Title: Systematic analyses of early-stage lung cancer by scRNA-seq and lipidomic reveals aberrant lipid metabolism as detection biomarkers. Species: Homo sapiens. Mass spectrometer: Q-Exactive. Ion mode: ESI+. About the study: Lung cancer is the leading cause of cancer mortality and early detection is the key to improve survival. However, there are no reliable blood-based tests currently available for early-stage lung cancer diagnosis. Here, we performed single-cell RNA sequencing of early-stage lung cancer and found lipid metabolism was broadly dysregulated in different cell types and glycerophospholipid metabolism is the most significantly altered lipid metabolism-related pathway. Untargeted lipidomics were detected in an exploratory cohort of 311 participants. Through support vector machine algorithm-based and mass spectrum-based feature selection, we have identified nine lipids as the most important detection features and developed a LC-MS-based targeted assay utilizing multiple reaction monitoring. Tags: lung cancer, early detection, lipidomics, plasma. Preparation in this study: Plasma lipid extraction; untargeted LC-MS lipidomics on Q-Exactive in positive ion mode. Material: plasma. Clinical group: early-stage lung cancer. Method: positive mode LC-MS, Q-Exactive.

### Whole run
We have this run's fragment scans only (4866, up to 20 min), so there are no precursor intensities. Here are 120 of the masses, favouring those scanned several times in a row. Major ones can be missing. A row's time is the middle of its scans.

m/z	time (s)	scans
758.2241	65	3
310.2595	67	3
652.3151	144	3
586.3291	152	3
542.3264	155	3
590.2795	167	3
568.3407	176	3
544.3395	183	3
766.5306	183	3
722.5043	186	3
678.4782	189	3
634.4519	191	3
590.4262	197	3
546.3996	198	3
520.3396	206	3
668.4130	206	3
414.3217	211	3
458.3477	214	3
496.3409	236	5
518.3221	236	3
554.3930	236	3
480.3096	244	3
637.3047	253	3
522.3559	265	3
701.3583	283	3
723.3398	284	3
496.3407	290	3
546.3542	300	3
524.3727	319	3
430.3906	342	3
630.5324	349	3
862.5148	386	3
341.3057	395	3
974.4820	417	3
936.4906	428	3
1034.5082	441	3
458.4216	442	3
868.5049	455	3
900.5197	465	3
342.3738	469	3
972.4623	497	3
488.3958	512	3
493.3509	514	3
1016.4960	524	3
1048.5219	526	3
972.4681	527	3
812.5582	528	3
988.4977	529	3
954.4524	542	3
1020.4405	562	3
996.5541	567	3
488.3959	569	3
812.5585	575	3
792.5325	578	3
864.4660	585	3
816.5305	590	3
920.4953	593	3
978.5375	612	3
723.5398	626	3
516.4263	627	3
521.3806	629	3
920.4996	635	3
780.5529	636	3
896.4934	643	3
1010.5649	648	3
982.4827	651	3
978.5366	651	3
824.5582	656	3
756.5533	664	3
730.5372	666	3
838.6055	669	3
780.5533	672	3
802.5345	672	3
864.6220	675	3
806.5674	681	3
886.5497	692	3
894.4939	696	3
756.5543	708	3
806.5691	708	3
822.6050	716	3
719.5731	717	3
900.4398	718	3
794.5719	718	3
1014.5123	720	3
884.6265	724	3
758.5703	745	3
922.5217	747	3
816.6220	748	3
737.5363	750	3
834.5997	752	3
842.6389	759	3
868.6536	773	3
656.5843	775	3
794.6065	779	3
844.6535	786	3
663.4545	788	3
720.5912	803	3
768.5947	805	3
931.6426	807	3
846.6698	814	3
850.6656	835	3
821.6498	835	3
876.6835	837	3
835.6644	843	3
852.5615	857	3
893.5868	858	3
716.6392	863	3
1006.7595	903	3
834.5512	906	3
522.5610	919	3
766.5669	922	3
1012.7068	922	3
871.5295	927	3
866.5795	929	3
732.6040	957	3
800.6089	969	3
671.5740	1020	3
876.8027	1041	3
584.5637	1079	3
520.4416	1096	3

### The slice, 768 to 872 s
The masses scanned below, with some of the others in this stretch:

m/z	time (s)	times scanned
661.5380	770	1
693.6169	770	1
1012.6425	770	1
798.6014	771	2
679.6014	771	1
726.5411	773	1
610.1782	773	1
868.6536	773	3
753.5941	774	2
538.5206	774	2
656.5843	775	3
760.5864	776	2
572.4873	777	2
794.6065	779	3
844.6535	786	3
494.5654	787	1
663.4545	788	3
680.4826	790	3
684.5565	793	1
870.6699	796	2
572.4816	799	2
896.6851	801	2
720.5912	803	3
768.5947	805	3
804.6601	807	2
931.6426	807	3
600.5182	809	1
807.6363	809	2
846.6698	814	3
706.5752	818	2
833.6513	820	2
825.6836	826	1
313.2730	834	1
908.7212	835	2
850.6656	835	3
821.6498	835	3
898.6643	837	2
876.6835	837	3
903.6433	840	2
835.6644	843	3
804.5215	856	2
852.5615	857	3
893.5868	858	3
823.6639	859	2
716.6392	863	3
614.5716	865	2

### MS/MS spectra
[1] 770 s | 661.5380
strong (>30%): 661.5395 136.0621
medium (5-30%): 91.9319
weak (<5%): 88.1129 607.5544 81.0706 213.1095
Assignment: Tentative composition C39H74NaO6+. A better scan would help confirm this.

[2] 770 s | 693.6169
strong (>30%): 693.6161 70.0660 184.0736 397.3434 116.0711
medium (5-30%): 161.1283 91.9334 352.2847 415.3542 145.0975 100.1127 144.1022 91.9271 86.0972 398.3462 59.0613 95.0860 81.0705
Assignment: By mass alone: 116.0711 C5H10NO2+, 100.1127 C6H14N+, 95.0860 C7H11+, 86.0972 C5H12N+, 81.0705 C6H9+, 70.0660 C4H8N+, 59.0613 C2H7N2+.

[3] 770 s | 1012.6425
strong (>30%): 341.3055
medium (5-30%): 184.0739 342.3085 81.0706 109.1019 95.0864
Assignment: By mass alone: 109.1019 C8H13+, 95.0864 C7H11+, 81.0706 C6H9+.

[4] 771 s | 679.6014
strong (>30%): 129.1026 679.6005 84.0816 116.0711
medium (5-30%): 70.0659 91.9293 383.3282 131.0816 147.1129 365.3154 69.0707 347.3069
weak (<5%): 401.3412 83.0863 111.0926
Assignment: Tentative composition C41H79N2O5+. A better scan would help confirm this. Estimated probability 0.72.
Candidates for C41H78N2O5 [M+H]+, with the chance of each:
CCCCCCCCCC=CCCCCCCCC(=O)OC(CCCCCCCC)CCCCCCCC(=O)NC(CCCN)C(=O)O (0.08)
CCCCCCCCC=CCCCCCCCC(=O)OC(CCCCCCCCCCCCCCC)CC(=O)NC(CCCN)C(=O)O (in silico) (0.04)
something else (0.88)
Annotated peaks:
69.0707 = C5H9+
70.0659 = C4H8N+
83.0863 = C6H11+
84.0816 = C5H10N+
111.0926 = C6H11N2+
116.0711 = C5H10NO2+
129.1026 = C6H13N2O+
131.0816 = C5H11N2O2+
147.1129 = C6H15N2O2+
347.3069 = C22H39N2O+
365.3154 = C22H41N2O2+
383.3282 = C22H43N2O3+
401.3412 = C22H45N2O4+
679.6005 = C41H79N2O5+ (precursor)

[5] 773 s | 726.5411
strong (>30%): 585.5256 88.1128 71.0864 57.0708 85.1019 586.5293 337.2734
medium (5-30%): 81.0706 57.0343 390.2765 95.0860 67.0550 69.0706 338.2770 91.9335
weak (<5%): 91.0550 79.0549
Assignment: Likely the lipid PE O-36:4 (C41H76NO7P, [M+H]+). Estimated probability 0.87.
Annotated peaks:
57.0343 = C3H5O+
57.0708 = C4H9+
67.0550 = C5H7+
69.0706 = C5H9+
71.0864 = C5H11+
79.0549 = C6H7+
81.0706 = C6H9+
85.1019 = C6H13+
88.1128 = C5H14N+
91.0550 = C7H7+
95.0860 = C7H11+
337.2734 = C21H37O3+
390.2765 = C20H41NO4P+
585.5256 = C39H69O3+ loss of C2H8NO4P

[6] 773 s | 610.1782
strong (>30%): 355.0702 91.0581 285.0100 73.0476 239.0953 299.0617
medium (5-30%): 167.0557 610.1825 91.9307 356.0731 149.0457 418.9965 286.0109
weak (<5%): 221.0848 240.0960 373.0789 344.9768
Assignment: Reads as siloxane background ion. Estimated probability 0.95.

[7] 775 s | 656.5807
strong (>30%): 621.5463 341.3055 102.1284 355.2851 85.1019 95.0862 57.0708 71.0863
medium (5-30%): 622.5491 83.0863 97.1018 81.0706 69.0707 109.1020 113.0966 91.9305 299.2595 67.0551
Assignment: Tentative composition C39H78NO6+. Estimated probability 0.77.
Annotated peaks:
57.0708 = C4H9+
67.0551 = C5H7+
69.0707 = C5H9+
71.0863 = C5H11+
81.0706 = C6H9+
83.0863 = C6H11+
85.1019 = C6H13+
95.0862 = C7H11+
97.1018 = C7H13+
109.1020 = C8H13+
113.0966 = C7H13O+
299.2595 = C18H35O3+
341.3055 = C21H41O3+
355.2851 = C21H39O4+
621.5463 = C39H73O5+ loss of H2O + NH3

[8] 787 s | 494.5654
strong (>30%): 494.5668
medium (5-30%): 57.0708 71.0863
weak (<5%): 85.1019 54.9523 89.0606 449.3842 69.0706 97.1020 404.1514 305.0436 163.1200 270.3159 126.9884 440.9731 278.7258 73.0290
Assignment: Composition C34H72N+; not identified further. Estimated probability 0.99.
Annotated peaks:
57.0708 = C4H9+
69.0706 = C5H9+
71.0863 = C5H11+
85.1019 = C6H13+
97.1020 = C7H13+
270.3159 = C18H40N+
494.5668 = C34H72N+ (precursor)

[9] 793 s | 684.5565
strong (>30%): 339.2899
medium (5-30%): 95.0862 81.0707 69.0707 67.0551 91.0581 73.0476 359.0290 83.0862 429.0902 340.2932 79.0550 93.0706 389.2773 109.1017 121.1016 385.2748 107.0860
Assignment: diacylglycerol; DG 18:1_22:6; C43H70O5; [M+NH4]+. Double-bond positions are not determined.
Annotated peaks:
67.0551 = C5H7+
69.0707 = C5H9+
79.0550 = C6H7+
81.0707 = C6H9+
83.0862 = C6H11+
93.0706 = C7H9+
95.0862 = C7H11+
107.0860 = C8H11+
109.1017 = C8H13+
121.1016 = C9H13+
339.2899 = C21H39O3+
385.2748 = C25H37O3+

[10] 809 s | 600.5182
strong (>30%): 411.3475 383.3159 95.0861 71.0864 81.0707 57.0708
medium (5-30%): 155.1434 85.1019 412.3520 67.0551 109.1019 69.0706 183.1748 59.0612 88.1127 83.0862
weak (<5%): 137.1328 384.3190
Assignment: Composition C35H70NO6+; not identified further. Estimated probability 1.00. Class: Glycerolipids.
Annotated peaks:
57.0708 = C4H9+
67.0551 = C5H7+
69.0706 = C5H9+
71.0864 = C5H11+
81.0707 = C6H9+
83.0862 = C6H11+
85.1019 = C6H13+
95.0861 = C7H11+
109.1019 = C8H13+
137.1328 = C10H17+
155.1434 = C10H19O+
183.1748 = C12H23O+
383.3159 = C23H43O4+
411.3475 = C25H47O4+ loss of C10H23NO2

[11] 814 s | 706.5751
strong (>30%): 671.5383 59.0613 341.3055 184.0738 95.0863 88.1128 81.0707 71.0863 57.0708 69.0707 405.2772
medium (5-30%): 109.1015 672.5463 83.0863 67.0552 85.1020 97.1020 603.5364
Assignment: Level 3: PC O-31:0 | C39H80NO7P | [M+H]+. Sum composition; the individual chains are not resolved.
Annotated peaks:
57.0708 = C4H9+
67.0552 = C5H7+
69.0707 = C5H9+
71.0863 = C5H11+
81.0707 = C6H9+
83.0863 = C6H11+
85.1020 = C6H13+
88.1128 = C5H14N+
95.0863 = C7H11+
97.1020 = C7H13+
109.1015 = C8H13+
341.3055 = C21H41O3+
405.2772 = C21H42O5P+
603.5364 = C39H71O4+
671.5383 = C39H76O6P+ loss of H2O + NH3

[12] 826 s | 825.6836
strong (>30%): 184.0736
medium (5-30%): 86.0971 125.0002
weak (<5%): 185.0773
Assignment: Composition C48H94N2O6P+; not identified further. Estimated probability 0.99.
Annotated peaks:
86.0971 = C5H12N+
125.0002 = C2H6O4P+

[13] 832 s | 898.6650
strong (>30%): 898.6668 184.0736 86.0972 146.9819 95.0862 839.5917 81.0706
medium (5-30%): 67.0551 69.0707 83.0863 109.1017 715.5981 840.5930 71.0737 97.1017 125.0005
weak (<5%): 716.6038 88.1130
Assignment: Composition C52H94NNaO7P+; not identified further. Another ion of the same compound would help confirm this. Estimated probability 0.96.
Annotated peaks:
67.0551 = C5H7+
69.0707 = C5H9+
81.0706 = C6H9+
83.0863 = C6H11+
86.0972 = C5H12N+
88.1130 = C5H14N+
95.0862 = C7H11+
97.1017 = C7H13+
109.1017 = C8H13+
146.9819 = C2H5NaO4P+
839.5917 = C49H85NaO7P+ loss of C3H9N
898.6668 = C52H94NNaO7P+ (precursor)

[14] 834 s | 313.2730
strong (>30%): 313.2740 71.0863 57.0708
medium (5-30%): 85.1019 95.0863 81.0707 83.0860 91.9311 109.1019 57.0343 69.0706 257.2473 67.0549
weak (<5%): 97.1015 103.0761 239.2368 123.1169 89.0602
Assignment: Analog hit: MG 14:0 | [M+H-H2O]+ | delta +28.0313 | +C2H4. That gives C19H37O3+. Probably C2H4 more (chain two carbons longer, or two methyls); the site is not known.
Annotated peaks:
57.0343 = C3H5O+
57.0708 = C4H9+
67.0549 = C5H7+
69.0706 = C5H9+
71.0863 = C5H11+
81.0707 = C6H9+
83.0860 = C6H11+
85.1019 = C6H13+
95.0863 = C7H11+
97.1015 = C7H13+
103.0761 = C5H11O2+
109.1019 = C8H13+
123.1169 = C9H15+ loss of C10H22O3
239.2368 = C16H31O+ loss of C3H6O2
257.2473 = C16H33O2+ loss of C3H4O
313.2740 = C19H37O3+ (precursor)

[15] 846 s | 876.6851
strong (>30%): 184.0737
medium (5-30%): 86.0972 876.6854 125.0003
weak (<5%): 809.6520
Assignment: [M+H]+ of PC O-44:6, C52H94NO7P. Estimated probability 0.98.
Annotated peaks:
86.0972 = C5H12N+
125.0003 = C2H6O4P+
809.6520 = C48H90O7P+ loss of C4H5N
876.6854 = C52H95NO7P+ (precursor)

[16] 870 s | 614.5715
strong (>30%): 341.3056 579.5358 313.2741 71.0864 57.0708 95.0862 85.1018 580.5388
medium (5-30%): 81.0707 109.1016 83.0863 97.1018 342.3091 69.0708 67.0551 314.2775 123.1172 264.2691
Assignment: The fragments point to diacylglycerol: DG 16:0_18:0, C37H72O5, [M+NH4]+. Branching and the place of the chain on the backbone are not determined.
Annotated peaks:
57.0708 = C4H9+
67.0551 = C5H7+
69.0708 = C5H9+
71.0864 = C5H11+
81.0707 = C6H9+
83.0863 = C6H11+
85.1018 = C6H13+
95.0862 = C7H11+
97.1018 = C7H13+
109.1016 = C8H13+
123.1172 = C9H15+
264.2691 = C18H34N+
313.2741 = C19H37O3+
341.3056 = C21H41O3+
579.5358 = C37H71O4+ loss of H2O + NH3

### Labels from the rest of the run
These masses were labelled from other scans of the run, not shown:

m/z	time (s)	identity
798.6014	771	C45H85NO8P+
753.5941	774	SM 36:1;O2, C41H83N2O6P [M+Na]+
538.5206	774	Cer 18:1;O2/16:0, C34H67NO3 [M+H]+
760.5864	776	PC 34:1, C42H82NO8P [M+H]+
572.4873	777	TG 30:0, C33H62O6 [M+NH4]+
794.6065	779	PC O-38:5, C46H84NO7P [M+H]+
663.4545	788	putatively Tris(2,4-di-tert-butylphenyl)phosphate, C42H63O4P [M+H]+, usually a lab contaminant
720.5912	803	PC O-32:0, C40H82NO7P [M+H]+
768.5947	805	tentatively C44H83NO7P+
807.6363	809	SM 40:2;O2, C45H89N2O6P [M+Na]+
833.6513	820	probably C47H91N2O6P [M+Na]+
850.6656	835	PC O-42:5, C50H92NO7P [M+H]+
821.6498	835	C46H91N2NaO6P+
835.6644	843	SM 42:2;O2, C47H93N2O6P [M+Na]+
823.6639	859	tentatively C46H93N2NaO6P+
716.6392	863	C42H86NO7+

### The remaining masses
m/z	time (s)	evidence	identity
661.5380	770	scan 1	tentatively C39H74NaO6+
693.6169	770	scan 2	unassigned
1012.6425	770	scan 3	unassigned
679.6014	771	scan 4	tentatively C41H79N2O5+
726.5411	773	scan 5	likely PE O-36:4, C41H76NO7P [M+H]+
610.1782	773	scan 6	probably a siloxane background ion
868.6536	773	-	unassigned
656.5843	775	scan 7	tentatively C39H78NO6+
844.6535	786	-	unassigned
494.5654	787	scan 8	C34H72N+
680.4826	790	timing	probably [M+NH4]+ of the molecule that gives 663.4545 (putatively Tris(2,4-di-tert-butylphenyl)phosphate), usually a lab contaminant
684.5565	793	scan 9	DG 18:1_22:6, C43H70O5 [M+NH4]+
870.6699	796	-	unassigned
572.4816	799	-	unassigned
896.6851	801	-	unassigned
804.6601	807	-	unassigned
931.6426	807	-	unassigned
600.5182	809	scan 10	C35H70NO6+
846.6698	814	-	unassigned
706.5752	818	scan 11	PC O-31:0, C39H80NO7P [M+H]+
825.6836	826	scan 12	C48H94N2O6P+
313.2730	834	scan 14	C19H37O3+
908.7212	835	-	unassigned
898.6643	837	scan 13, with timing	probably [M+Na]+ of the molecule that gives 876.6835 (PC O-44:6)
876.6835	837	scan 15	PC O-44:6, C52H94NO7P [M+H]+
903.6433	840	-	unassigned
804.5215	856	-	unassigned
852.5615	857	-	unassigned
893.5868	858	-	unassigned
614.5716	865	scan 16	DG 16:0_18:0, C37H72O5 [M+NH4]+

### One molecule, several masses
- At 788 s, 2 masses probably come from one molecule, putatively Tris(2,4-di-tert-butylphenyl)phosphate (C42H63O4P), usually a lab contaminant: 663.4545 [M+H]+ and 680.4826 [M+NH4]+.
- At 837 s, 2 masses probably come from one molecule, PC O-44:6 (C52H94NO7P): 876.6835 [M+H]+ and 898.6643 [M+Na]+.